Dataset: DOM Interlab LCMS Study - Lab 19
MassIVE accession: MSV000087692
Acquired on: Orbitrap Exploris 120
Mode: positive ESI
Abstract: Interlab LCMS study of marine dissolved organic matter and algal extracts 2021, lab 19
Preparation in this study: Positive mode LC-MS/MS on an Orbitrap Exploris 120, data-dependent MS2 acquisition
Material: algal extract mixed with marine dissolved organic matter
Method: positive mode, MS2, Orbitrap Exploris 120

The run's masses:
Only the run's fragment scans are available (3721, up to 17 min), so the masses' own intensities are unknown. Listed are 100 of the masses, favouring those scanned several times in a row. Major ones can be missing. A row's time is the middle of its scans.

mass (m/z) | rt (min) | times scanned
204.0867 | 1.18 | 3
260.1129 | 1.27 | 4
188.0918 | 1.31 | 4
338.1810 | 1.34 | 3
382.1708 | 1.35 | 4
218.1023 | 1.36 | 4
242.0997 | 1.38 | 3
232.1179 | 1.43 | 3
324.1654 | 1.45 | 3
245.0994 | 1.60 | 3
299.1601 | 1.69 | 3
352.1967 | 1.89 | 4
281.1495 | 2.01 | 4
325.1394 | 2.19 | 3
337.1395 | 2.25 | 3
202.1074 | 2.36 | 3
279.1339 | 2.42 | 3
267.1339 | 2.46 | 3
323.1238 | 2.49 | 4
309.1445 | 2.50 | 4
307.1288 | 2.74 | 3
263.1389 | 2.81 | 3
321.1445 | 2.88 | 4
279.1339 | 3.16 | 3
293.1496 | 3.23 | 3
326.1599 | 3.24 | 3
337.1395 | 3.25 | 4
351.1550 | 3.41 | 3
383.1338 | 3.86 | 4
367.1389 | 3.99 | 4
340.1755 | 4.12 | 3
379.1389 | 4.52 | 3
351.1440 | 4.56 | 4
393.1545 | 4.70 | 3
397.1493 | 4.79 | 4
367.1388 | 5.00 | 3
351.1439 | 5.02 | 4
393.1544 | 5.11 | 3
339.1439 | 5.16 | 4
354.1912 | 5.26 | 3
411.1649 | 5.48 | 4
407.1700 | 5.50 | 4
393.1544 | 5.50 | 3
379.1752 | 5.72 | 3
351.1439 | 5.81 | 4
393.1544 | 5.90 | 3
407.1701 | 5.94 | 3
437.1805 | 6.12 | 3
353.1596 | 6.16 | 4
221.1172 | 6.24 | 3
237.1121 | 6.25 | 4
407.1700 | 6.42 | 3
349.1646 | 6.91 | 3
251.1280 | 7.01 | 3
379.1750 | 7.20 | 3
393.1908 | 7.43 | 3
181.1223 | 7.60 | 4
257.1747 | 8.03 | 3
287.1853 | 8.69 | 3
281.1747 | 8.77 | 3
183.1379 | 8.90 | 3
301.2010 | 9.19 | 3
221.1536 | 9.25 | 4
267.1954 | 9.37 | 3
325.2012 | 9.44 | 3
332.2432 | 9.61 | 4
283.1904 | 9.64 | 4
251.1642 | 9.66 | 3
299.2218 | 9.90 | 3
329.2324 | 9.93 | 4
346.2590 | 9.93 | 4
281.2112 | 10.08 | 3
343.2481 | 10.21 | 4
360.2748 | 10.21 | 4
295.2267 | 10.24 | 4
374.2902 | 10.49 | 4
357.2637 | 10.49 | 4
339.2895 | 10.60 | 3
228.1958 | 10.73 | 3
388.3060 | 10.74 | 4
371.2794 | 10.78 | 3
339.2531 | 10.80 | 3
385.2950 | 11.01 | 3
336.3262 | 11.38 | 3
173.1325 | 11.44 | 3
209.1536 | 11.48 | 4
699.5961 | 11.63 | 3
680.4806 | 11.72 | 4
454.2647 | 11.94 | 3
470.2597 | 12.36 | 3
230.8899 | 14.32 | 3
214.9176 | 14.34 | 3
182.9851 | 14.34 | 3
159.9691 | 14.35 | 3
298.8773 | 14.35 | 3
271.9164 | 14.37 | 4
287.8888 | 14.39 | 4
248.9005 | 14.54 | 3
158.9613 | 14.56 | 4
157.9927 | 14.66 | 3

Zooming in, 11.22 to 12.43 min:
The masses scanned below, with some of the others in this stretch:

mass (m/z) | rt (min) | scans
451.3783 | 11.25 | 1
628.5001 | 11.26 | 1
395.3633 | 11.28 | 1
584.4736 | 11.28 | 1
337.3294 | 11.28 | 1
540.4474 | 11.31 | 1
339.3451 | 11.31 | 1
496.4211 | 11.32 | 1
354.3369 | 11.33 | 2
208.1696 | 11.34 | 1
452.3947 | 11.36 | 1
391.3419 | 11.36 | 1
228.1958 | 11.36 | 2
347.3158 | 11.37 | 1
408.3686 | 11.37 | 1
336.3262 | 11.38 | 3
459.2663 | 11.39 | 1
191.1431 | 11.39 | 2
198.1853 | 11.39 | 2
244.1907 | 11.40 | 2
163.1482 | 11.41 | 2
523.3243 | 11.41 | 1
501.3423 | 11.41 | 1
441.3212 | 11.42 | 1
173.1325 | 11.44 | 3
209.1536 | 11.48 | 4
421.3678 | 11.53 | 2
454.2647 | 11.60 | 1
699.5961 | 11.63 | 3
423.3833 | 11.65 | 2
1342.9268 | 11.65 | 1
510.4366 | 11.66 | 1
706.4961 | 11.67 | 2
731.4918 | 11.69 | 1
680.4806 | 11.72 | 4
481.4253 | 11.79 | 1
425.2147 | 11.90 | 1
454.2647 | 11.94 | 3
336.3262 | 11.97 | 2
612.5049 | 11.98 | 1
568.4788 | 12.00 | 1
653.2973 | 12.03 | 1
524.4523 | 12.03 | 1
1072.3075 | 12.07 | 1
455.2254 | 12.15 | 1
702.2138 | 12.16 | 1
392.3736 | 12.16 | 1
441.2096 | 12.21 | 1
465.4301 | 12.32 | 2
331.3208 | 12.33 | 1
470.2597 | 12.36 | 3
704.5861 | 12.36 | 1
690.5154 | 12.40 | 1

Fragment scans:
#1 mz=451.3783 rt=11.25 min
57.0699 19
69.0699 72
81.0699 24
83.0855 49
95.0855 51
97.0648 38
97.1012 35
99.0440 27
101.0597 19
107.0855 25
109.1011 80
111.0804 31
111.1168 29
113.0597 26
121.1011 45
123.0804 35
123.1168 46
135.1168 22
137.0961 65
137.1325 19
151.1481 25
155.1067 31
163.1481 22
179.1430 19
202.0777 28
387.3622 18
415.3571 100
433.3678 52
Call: Best ion formula, uncertain: C28H51O4+.
Peak assignments:
57.0699 C4H9+
69.0699 C5H9+
81.0699 C6H9+
83.0855 C6H11+
95.0855 C7H11+
97.0648 C6H9O+
97.1012 C7H13+
99.0440 C5H7O2+
101.0597 C5H9O2+
107.0855 C8H11+
109.1011 C8H13+
111.0804 C7H11O+
111.1168 C8H15+
113.0597 C6H9O2+
123.1168 C9H15+
135.1168 C10H15+
137.0961 C9H13O+
137.1325 C10H17+
151.1481 C11H19+
155.1067 C9H15O2+
163.1481 C12H19+
179.1430 C12H19O+
387.3622 C27H47O+ loss of CH2O2 + H2O
415.3571 C28H47O2+ loss of 2 H2O
433.3678 C28H49O3+ loss of H2O

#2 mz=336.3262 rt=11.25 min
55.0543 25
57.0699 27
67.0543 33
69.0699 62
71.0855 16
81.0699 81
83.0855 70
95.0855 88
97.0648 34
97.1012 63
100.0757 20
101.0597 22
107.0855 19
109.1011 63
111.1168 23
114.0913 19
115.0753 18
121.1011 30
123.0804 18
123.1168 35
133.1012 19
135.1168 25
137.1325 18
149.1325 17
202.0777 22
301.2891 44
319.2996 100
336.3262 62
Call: Composition C22H42NO+; not identified further.
Peak assignments:
55.0543 C4H7+
57.0699 C4H9+
67.0543 C5H7+
69.0699 C5H9+
71.0855 C5H11+
81.0699 C6H9+
83.0855 C6H11+
95.0855 C7H11+
97.0648 C6H9O+
97.1012 C7H13+
100.0757 C5H10NO+
107.0855 C8H11+
109.1011 C8H13+
111.1168 C8H15+
114.0913 C6H12NO+
123.1168 C9H15+
133.1012 C10H13+
135.1168 C10H15+
137.1325 C10H17+
149.1325 C11H17+
301.2891 C22H37+ loss of H2O + NH3
319.2996 C22H39O+ loss of NH3
336.3262 C22H42NO+ precursor

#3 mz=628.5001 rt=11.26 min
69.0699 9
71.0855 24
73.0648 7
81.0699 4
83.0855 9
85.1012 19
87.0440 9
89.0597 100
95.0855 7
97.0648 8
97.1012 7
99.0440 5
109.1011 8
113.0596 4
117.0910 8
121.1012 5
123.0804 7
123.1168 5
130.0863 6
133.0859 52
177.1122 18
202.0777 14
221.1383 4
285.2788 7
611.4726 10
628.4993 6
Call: Composition C32H70NO10+; not identified further. Likely class: Organooxygen compounds.
Peak assignments:
69.0699 C5H9+
71.0855 C5H11+
73.0648 C4H9O+
81.0699 C6H9+
83.0855 C6H11+
85.1012 C6H13+
87.0440 C4H7O2+
89.0597 C4H9O2+
95.0855 C7H11+
97.0648 C6H9O+
97.1012 C7H13+
99.0440 C5H7O2+
109.1011 C8H13+
113.0596 C6H9O2+
117.0910 C6H13O2+
123.1168 C9H15+
133.0859 C6H13O3+
177.1122 C8H17O4+
221.1383 C10H21O5+
285.2788 C18H37O2+
611.4726 C32H67O10+ loss of NH3
628.4993 C32H70NO10+ precursor

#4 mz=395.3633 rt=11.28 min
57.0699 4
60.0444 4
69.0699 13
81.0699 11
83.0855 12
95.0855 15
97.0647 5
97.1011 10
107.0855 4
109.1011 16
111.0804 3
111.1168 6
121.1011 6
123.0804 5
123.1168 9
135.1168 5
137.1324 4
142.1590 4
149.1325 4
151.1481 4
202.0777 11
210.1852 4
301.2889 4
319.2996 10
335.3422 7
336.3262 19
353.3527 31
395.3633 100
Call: Best ion formula, uncertain: C24H47N2O2+.
Peak assignments:
57.0699 C4H9+
60.0444 C2H6NO+
69.0699 C5H9+
81.0699 C6H9+
83.0855 C6H11+
95.0855 C7H11+
97.0647 C6H9O+
97.1011 C7H13+
107.0855 C8H11+
109.1011 C8H13+
111.0804 C7H11O+
111.1168 C8H15+
123.1168 C9H15+
135.1168 C10H15+
137.1324 C10H17+
142.1590 C9H20N+
149.1325 C11H17+
151.1481 C11H19+
210.1852 C13H24NO+
301.2889 C22H37+
319.2996 C22H39O+ loss of C2H8N2O
335.3422 C22H43N2+ loss of C2H4O2
336.3262 C22H42NO+ loss of C2H5NO
353.3527 C22H45N2O+ loss of C2H2O
395.3633 C24H47N2O2+ precursor

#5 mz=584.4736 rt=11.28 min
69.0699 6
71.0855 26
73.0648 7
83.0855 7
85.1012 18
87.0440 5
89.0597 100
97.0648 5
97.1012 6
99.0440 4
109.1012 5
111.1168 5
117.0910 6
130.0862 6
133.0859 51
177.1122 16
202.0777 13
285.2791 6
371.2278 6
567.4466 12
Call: Tentatively CCCCCCCCCCCCCCOCCOCCOCCOCCOCCOCCOCCOCCO or a related isomer (C30H62O9, [M+NH4]+). Likely class: Organooxygen compounds.
Peak assignments:
69.0699 C5H9+
71.0855 C5H11+
73.0648 C4H9O+
83.0855 C6H11+
85.1012 C6H13+
87.0440 C4H7O2+
89.0597 C4H9O2+
97.0648 C6H9O+
97.1012 C7H13+
99.0440 C5H7O2+
109.1012 C8H13+
111.1168 C8H15+
117.0910 C6H13O2+
133.0859 C6H13O3+
177.1122 C8H17O4+
285.2791 C18H37O2+
371.2278 C16H35O9+
567.4466 C30H63O9+ loss of NH3

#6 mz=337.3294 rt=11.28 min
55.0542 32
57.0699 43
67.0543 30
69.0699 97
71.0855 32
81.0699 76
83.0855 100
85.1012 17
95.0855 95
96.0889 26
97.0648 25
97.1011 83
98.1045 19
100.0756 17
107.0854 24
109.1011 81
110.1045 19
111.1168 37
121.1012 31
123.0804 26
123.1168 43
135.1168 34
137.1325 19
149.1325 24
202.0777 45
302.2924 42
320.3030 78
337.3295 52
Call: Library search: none. No formula scored well. Losses from the precursor: NH3 to 320.3030, H2O + NH3 to 302.2924. Fragments with one fitting formula: 137.1325 C10H17+, 135.1168 C10H15+, 123.1168 C9H15+, 111.1168 C8H15+, 109.1011 C8H13+, 107.0854 C8H11+, 100.0756 C5H10NO+, 97.1011 C7H13+, 97.0648 C6H9O+, 95.0855 C7H11+, 85.1012 C6H13+, 83.0855 C6H11+, 81.0699 C6H9+, 71.0855 C5H11+, 69.0699 C5H9+, 67.0543 C5H7+, 57.0699 C4H9+, 55.0542 C4H7+.

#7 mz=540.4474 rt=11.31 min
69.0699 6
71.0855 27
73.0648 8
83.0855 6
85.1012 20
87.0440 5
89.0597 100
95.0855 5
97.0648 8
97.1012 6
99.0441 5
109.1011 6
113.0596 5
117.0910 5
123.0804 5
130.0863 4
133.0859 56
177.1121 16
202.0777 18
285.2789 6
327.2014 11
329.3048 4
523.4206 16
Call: Tentatively CCCCCCCCCCCCCCOCCOCCOCCOCCOCCOCCOCCO or a related isomer (C28H58O8, [M+NH4]+). Likely class: Organooxygen compounds.
Peak assignments:
69.0699 C5H9+
71.0855 C5H11+
73.0648 C4H9O+
83.0855 C6H11+
85.1012 C6H13+
87.0440 C4H7O2+
95.0855 C7H11+
97.0648 C6H9O+
97.1012 C7H13+
99.0441 C5H7O2+
109.1011 C8H13+
113.0596 C6H9O2+
117.0910 C6H13O2+
285.2789 C18H37O2+
327.2014 C14H31O8+
523.4206 C28H59O8+ loss of NH3

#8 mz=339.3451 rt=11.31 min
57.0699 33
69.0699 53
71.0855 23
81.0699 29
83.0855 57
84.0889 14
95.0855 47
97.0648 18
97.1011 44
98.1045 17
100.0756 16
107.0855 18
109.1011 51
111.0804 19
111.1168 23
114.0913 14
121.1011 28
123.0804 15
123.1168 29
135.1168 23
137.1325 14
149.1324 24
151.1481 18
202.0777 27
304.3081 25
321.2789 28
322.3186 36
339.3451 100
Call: Composition C22H44NO+; not identified further. The selected precursor is its M+1 isotope peak.

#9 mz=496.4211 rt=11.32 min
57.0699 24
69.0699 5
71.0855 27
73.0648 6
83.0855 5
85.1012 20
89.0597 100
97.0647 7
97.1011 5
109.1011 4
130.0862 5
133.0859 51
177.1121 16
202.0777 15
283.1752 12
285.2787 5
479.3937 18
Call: Tentatively 3,6,9,12,15,18-Hexaoxadotriacontan-1-ol, CCCCCCCCCCCCCCOCCOCCOCCOCCOCCOCCO or a related isomer (C26H54O7, [M+NH4]+). Likely class: Organooxygen compounds.
Peak assignments:
57.0699 C4H9+
69.0699 C5H9+
71.0855 C5H11+
73.0648 C4H9O+
83.0855 C6H11+
85.1012 C6H13+
97.0647 C6H9O+
97.1011 C7H13+
109.1011 C8H13+
283.1752 C12H27O7+
479.3937 C26H55O7+ loss of NH3

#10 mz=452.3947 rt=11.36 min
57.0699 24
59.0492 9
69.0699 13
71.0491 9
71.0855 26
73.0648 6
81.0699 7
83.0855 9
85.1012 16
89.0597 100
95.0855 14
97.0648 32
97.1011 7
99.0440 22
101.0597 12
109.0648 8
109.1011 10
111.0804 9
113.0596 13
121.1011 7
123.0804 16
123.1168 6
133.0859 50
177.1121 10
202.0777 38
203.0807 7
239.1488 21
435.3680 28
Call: Best ion formula, uncertain: C24H54NO6+.
Structure candidates for C24H50O6 [M+NH4]+, most likely first:
CCCCCCCCCCCCCCOCCOCCOCCOCCOCCO: 29%
not listed: 71%
Peak assignments:
57.0699 C4H9+
59.0492 C3H7O+
69.0699 C5H9+
71.0491 C4H7O+
71.0855 C5H11+
73.0648 C4H9O+
81.0699 C6H9+
83.0855 C6H11+
85.1012 C6H13+
95.0855 C7H11+
97.0648 C6H9O+
97.1011 C7H13+
99.0440 C5H7O2+
101.0597 C5H9O2+
109.0648 C7H9O+
109.1011 C8H13+
111.0804 C7H11O+
113.0596 C6H9O2+
123.1168 C9H15+
239.1488 C10H23O6+
435.3680 C24H51O6+ loss of NH3

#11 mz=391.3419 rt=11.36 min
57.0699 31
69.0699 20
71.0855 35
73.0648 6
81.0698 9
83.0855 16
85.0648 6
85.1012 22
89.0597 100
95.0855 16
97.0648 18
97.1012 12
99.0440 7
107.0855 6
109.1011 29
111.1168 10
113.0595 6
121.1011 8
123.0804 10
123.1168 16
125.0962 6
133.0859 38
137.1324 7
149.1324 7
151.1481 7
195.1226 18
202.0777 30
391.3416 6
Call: Tentatively 2-[2-[2-(2-tetradecoxyethoxy)ethoxy]ethoxy]ethanol, CCCCCCCCCCCCCCOCCOCCOCCOCCO or a related isomer (C22H46O5, [M+H]+). Likely class: Organooxygen compounds.
Peak assignments:
57.0699 C4H9+
69.0699 C5H9+
71.0855 C5H11+
73.0648 C4H9O+
81.0698 C6H9+
83.0855 C6H11+
85.0648 C5H9O+
85.1012 C6H13+
95.0855 C7H11+
97.0648 C6H9O+
97.1012 C7H13+
99.0440 C5H7O2+
107.0855 C8H11+
109.1011 C8H13+
111.1168 C8H15+
113.0595 C6H9O2+
123.1168 C9H15+
125.0962 C8H13O+
137.1324 C10H17+
149.1324 C11H17+
151.1481 C11H19+
195.1226 C8H19O5+
391.3416 C22H47O5+ precursor

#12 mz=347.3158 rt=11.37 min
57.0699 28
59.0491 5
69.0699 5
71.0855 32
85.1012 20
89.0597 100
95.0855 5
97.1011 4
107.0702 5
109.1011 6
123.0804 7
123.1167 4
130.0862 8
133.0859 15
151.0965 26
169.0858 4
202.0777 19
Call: Tentatively 2-[2-(2-tetradecoxyethoxy)ethoxy]ethanol, CCCCCCCCCCCCCCOCCOCCOCCO or a related isomer (C20H42O4, [M+H]+). Likely class: Organooxygen compounds.
Peak assignments:
57.0699 C4H9+
59.0491 C3H7O+
69.0699 C5H9+
71.0855 C5H11+
85.1012 C6H13+
95.0855 C7H11+
97.1011 C7H13+
107.0702 C4H11O3+
109.1011 C8H13+
123.1167 C9H15+
151.0965 C6H15O4+

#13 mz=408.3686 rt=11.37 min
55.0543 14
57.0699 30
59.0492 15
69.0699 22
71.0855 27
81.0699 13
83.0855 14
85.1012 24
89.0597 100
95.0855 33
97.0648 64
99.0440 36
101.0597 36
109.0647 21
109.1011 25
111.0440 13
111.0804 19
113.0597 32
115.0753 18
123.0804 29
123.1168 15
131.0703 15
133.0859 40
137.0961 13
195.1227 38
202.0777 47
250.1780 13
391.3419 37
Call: Elutes with scan 11, and the two masses fit one molecule, C22H46O5, as [M+H]+ there and [M+NH4]+ here. Tentatively 2-[2-[2-(2-tetradecoxyethoxy)ethoxy]ethoxy]ethanol, CCCCCCCCCCCCCCOCCOCCOCCOCCO or a related isomer (C22H46O5, [M+NH4]+).
Structure candidates for C22H46O5 [M+NH4]+, most likely first:
2-[2-[2-(2-tetradecoxyethoxy)ethoxy]ethoxy]ethanol, CCCCCCCCCCCCCCOCCOCCOCCOCCO: 42%
not listed: 58%
Peak assignments:
55.0543 C4H7+
57.0699 C4H9+
59.0492 C3H7O+
69.0699 C5H9+
71.0855 C5H11+
81.0699 C6H9+
83.0855 C6H11+
85.1012 C6H13+
95.0855 C7H11+
97.0648 C6H9O+
99.0440 C5H7O2+
101.0597 C5H9O2+
109.0647 C7H9O+
109.1011 C8H13+
111.0440 C6H7O2+
111.0804 C7H11O+
113.0597 C6H9O2+
115.0753 C6H11O2+
123.1168 C9H15+
131.0703 C6H11O3+
137.0961 C9H13O+
195.1227 C8H19O5+
391.3419 C22H47O5+ loss of NH3

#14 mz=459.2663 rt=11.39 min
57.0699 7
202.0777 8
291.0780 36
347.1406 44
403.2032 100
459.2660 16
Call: Best ion formula, uncertain: C27H40O4P+.
Peak assignments:
57.0699 C4H9+
291.0780 C15H16O4P+
347.1406 C19H24O4P+
403.2032 C23H32O4P+ loss of C4H8
459.2660 C27H40O4P+ precursor

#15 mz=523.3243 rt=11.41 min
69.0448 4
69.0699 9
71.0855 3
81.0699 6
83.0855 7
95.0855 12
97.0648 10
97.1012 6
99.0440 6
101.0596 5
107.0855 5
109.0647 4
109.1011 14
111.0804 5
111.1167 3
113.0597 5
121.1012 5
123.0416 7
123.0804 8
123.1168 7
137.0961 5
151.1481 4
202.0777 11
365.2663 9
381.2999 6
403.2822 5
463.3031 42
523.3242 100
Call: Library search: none. Tentative formulas, best first: C27H48NaO8+, score 0.29. Losses from the precursor: C2H4O2 to 463.3031. Fragments with one fitting formula: 151.1481 C11H19+, 137.0961 C9H13O+, 123.1168 C9H15+, 113.0597 C6H9O2+, 111.1167 C8H15+, 111.0804 C7H11O+, 109.1011 C8H13+, 109.0647 C7H9O+, 107.0855 C8H11+, 101.0596 C5H9O2+, 99.0440 C5H7O2+, 97.1012 C7H13+, 97.0648 C6H9O+, 95.0855 C7H11+, 83.0855 C6H11+, 81.0699 C6H9+, 71.0855 C5H11+, 69.0699 C5H9+, 69.0448 C3H5N2+.

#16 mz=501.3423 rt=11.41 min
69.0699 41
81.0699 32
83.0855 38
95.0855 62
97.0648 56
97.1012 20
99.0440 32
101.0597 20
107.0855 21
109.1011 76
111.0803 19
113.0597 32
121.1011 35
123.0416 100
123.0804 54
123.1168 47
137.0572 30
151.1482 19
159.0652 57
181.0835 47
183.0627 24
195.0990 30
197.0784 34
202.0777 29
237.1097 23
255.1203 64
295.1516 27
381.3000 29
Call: Best ion formula, uncertain: C27H49O8+.
Peak assignments:
69.0699 C5H9+
81.0699 C6H9+
83.0855 C6H11+
95.0855 C7H11+
97.0648 C6H9O+
97.1012 C7H13+
99.0440 C5H7O2+
101.0597 C5H9O2+
107.0855 C8H11+
109.1011 C8H13+
111.0803 C7H11O+
113.0597 C6H9O2+
123.1168 C9H15+
151.1482 C11H19+
159.0652 C7H11O4+
381.3000 C23H41O4+

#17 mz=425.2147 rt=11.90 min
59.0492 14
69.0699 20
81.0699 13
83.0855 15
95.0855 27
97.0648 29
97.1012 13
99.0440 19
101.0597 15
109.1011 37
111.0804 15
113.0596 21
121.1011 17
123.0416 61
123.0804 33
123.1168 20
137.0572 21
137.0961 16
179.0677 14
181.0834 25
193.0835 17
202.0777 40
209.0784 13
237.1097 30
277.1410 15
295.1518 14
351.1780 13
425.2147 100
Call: Best ion formula, uncertain: C20H34NaO8+. Another ion of the same compound would help confirm this.
Peak assignments:
59.0492 C3H7O+
69.0699 C5H9+
81.0699 C6H9+
83.0855 C6H11+
95.0855 C7H11+
97.0648 C6H9O+
97.1012 C7H13+
99.0440 C5H7O2+
101.0597 C5H9O2+
109.1011 C8H13+
111.0804 C7H11O+
113.0596 C6H9O2+
123.0416 C5H8NaO2+
123.1168 C9H15+
137.0572 C6H10NaO2+
137.0961 C9H13O+
179.0677 C8H12NaO3+
181.0834 C8H14NaO3+
193.0835 C9H14NaO3+
209.0784 C9H14NaO4+
237.1097 C11H18NaO4+
277.1410 C14H22NaO4+
295.1518 C14H24NaO5+
351.1780 C17H28NaO6+ loss of C3H6O2
425.2147 C20H34NaO8+ precursor

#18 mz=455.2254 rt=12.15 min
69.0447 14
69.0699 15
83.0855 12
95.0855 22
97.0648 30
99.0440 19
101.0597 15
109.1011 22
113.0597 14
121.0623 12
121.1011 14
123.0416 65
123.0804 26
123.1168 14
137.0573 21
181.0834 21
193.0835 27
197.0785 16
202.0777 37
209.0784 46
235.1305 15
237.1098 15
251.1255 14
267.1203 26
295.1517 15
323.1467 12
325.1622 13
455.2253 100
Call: Likely formula C21H36O9 ([M+Na]+, ion C21H36NaO9+).
Peak assignments:
69.0699 C5H9+
83.0855 C6H11+
95.0855 C7H11+
97.0648 C6H9O+
99.0440 C5H7O2+
101.0597 C5H9O2+
109.1011 C8H13+
113.0597 C6H9O2+
121.0623 C6H10NaO+
123.0416 C5H8NaO2+
123.1168 C9H15+
137.0573 C6H10NaO2+
181.0834 C8H14NaO3+
193.0835 C9H14NaO3+
197.0785 C8H14NaO4+
209.0784 C9H14NaO4+
235.1305 C12H20NaO3+
237.1098 C11H18NaO4+
251.1255 C12H20NaO4+
267.1203 C12H20NaO5+
295.1517 C14H24NaO5+
323.1467 C15H24NaO6+
325.1622 C15H26NaO6+
455.2253 C21H36NaO9+ precursor

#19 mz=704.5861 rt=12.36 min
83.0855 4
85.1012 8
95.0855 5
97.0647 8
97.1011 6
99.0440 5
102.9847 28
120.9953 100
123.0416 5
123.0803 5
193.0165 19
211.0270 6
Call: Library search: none. Tentative formulas, best first: C40H82NO6S+, score 0.63. Assuming C40H82NO6S+: assigned ions: 211.0270 C6H11O6S+, 193.0165 C6H9O5S+, 120.9953 C3H5O3S+, 102.9847 C3H3O2S+, 99.0440 C5H7O2+, 97.1011 C7H13+, 97.0647 C6H9O+, 95.0855 C7H11+, 85.1012 C6H13+, 83.0855 C6H11+.

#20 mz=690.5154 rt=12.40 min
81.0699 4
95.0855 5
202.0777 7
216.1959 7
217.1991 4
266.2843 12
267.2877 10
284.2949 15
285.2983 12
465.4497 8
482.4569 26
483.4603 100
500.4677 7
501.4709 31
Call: Best ion formula, uncertain: C37H72NO10+.

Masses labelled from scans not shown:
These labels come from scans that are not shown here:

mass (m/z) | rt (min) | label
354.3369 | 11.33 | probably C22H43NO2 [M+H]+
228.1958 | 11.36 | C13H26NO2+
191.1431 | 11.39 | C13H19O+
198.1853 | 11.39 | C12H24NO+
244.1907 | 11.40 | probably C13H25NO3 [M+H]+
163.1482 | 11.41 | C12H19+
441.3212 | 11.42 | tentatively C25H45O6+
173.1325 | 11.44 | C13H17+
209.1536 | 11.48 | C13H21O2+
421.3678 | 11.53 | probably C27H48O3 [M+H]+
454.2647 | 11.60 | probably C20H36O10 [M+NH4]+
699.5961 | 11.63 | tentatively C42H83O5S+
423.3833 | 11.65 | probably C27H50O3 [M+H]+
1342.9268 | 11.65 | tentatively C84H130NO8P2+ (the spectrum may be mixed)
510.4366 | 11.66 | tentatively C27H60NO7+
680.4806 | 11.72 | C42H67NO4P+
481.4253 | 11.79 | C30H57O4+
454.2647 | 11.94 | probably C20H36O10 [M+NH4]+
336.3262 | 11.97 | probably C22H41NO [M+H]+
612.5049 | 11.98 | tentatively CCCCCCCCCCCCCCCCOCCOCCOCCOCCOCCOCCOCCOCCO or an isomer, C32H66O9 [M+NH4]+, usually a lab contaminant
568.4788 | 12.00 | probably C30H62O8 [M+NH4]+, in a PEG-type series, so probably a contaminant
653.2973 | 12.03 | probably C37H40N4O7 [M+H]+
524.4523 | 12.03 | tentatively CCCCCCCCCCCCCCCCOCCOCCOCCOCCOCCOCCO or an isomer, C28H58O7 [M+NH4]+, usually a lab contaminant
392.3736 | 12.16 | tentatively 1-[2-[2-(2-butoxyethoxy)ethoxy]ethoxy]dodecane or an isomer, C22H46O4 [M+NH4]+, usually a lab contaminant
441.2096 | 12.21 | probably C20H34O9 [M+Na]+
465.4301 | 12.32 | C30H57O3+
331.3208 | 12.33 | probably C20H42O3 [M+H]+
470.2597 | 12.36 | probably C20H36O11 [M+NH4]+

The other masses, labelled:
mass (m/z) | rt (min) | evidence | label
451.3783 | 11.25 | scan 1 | tentatively C28H51O4+
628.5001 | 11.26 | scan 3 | C32H70NO10+, in a PEG-type series, so probably a contaminant
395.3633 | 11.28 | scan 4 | tentatively C24H47N2O2+
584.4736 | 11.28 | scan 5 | tentatively CCCCCCCCCCCCCCOCCOCCOCCOCCOCCOCCOCCOCCO or an isomer, C30H62O9 [M+NH4]+, usually a lab contaminant
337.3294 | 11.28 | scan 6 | unknown
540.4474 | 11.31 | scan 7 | tentatively CCCCCCCCCCCCCCOCCOCCOCCOCCOCCOCCOCCO or an isomer, C28H58O8 [M+NH4]+, usually a lab contaminant
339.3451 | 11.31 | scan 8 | perhaps an isotope peak of C22H44NO+
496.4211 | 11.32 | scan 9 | tentatively 3,6,9,12,15,18-Hexaoxadotriacontan-1-ol or an isomer, C26H54O7 [M+NH4]+, usually a lab contaminant
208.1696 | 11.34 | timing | probably [M+H-2H2O]+ of the molecule that gives 244.1907 (C13H25NO3)
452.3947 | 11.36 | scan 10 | tentatively C24H54NO6+, in a PEG-type series, so probably a contaminant
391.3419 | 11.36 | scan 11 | tentatively 2-[2-[2-(2-tetradecoxyethoxy)ethoxy]ethoxy]ethanol or an isomer, C22H46O5 [M+H]+, usually a lab contaminant
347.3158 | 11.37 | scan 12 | tentatively 2-[2-(2-tetradecoxyethoxy)ethoxy]ethanol or an isomer, C20H42O4 [M+H]+, usually a lab contaminant
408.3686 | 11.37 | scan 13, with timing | probably [M+NH4]+ of the molecule that gives 391.3419 (C22H46O5), usually a lab contaminant
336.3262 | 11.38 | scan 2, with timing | probably [M+H-H2O]+ of the molecule that gives 354.3369 (C22H43NO2)
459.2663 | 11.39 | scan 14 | tentatively C27H40O4P+
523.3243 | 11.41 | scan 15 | unknown
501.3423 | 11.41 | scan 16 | tentatively C27H49O8+
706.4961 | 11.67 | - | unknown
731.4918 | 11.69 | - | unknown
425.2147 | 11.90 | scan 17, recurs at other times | tentatively C20H34NaO8+ (perhaps background, or a peak's tail)
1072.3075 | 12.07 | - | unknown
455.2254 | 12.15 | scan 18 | probably C21H36O9 [M+Na]+
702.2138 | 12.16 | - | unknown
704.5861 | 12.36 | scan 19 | unknown
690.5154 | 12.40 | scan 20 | tentatively C37H72NO10+

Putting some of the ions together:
- At 11.33 min, 2 masses probably come from one molecule, C22H43NO2: 354.3369 [M+H]+ and 336.3262 [M+H-H2O]+.
- At 11.36 min, 2 masses probably come from one molecule, tentatively 2-[2-[2-(2-tetradecoxyethoxy)ethoxy]ethoxy]ethanol or an isomer (C22H46O5), usually a lab contaminant: 391.3419 [M+H]+ and 408.3686 [M+NH4]+.
- At 11.40 min, 2 masses probably come from one molecule, C13H25NO3: 244.1907 [M+H]+ and 208.1696 [M+H-2H2O]+.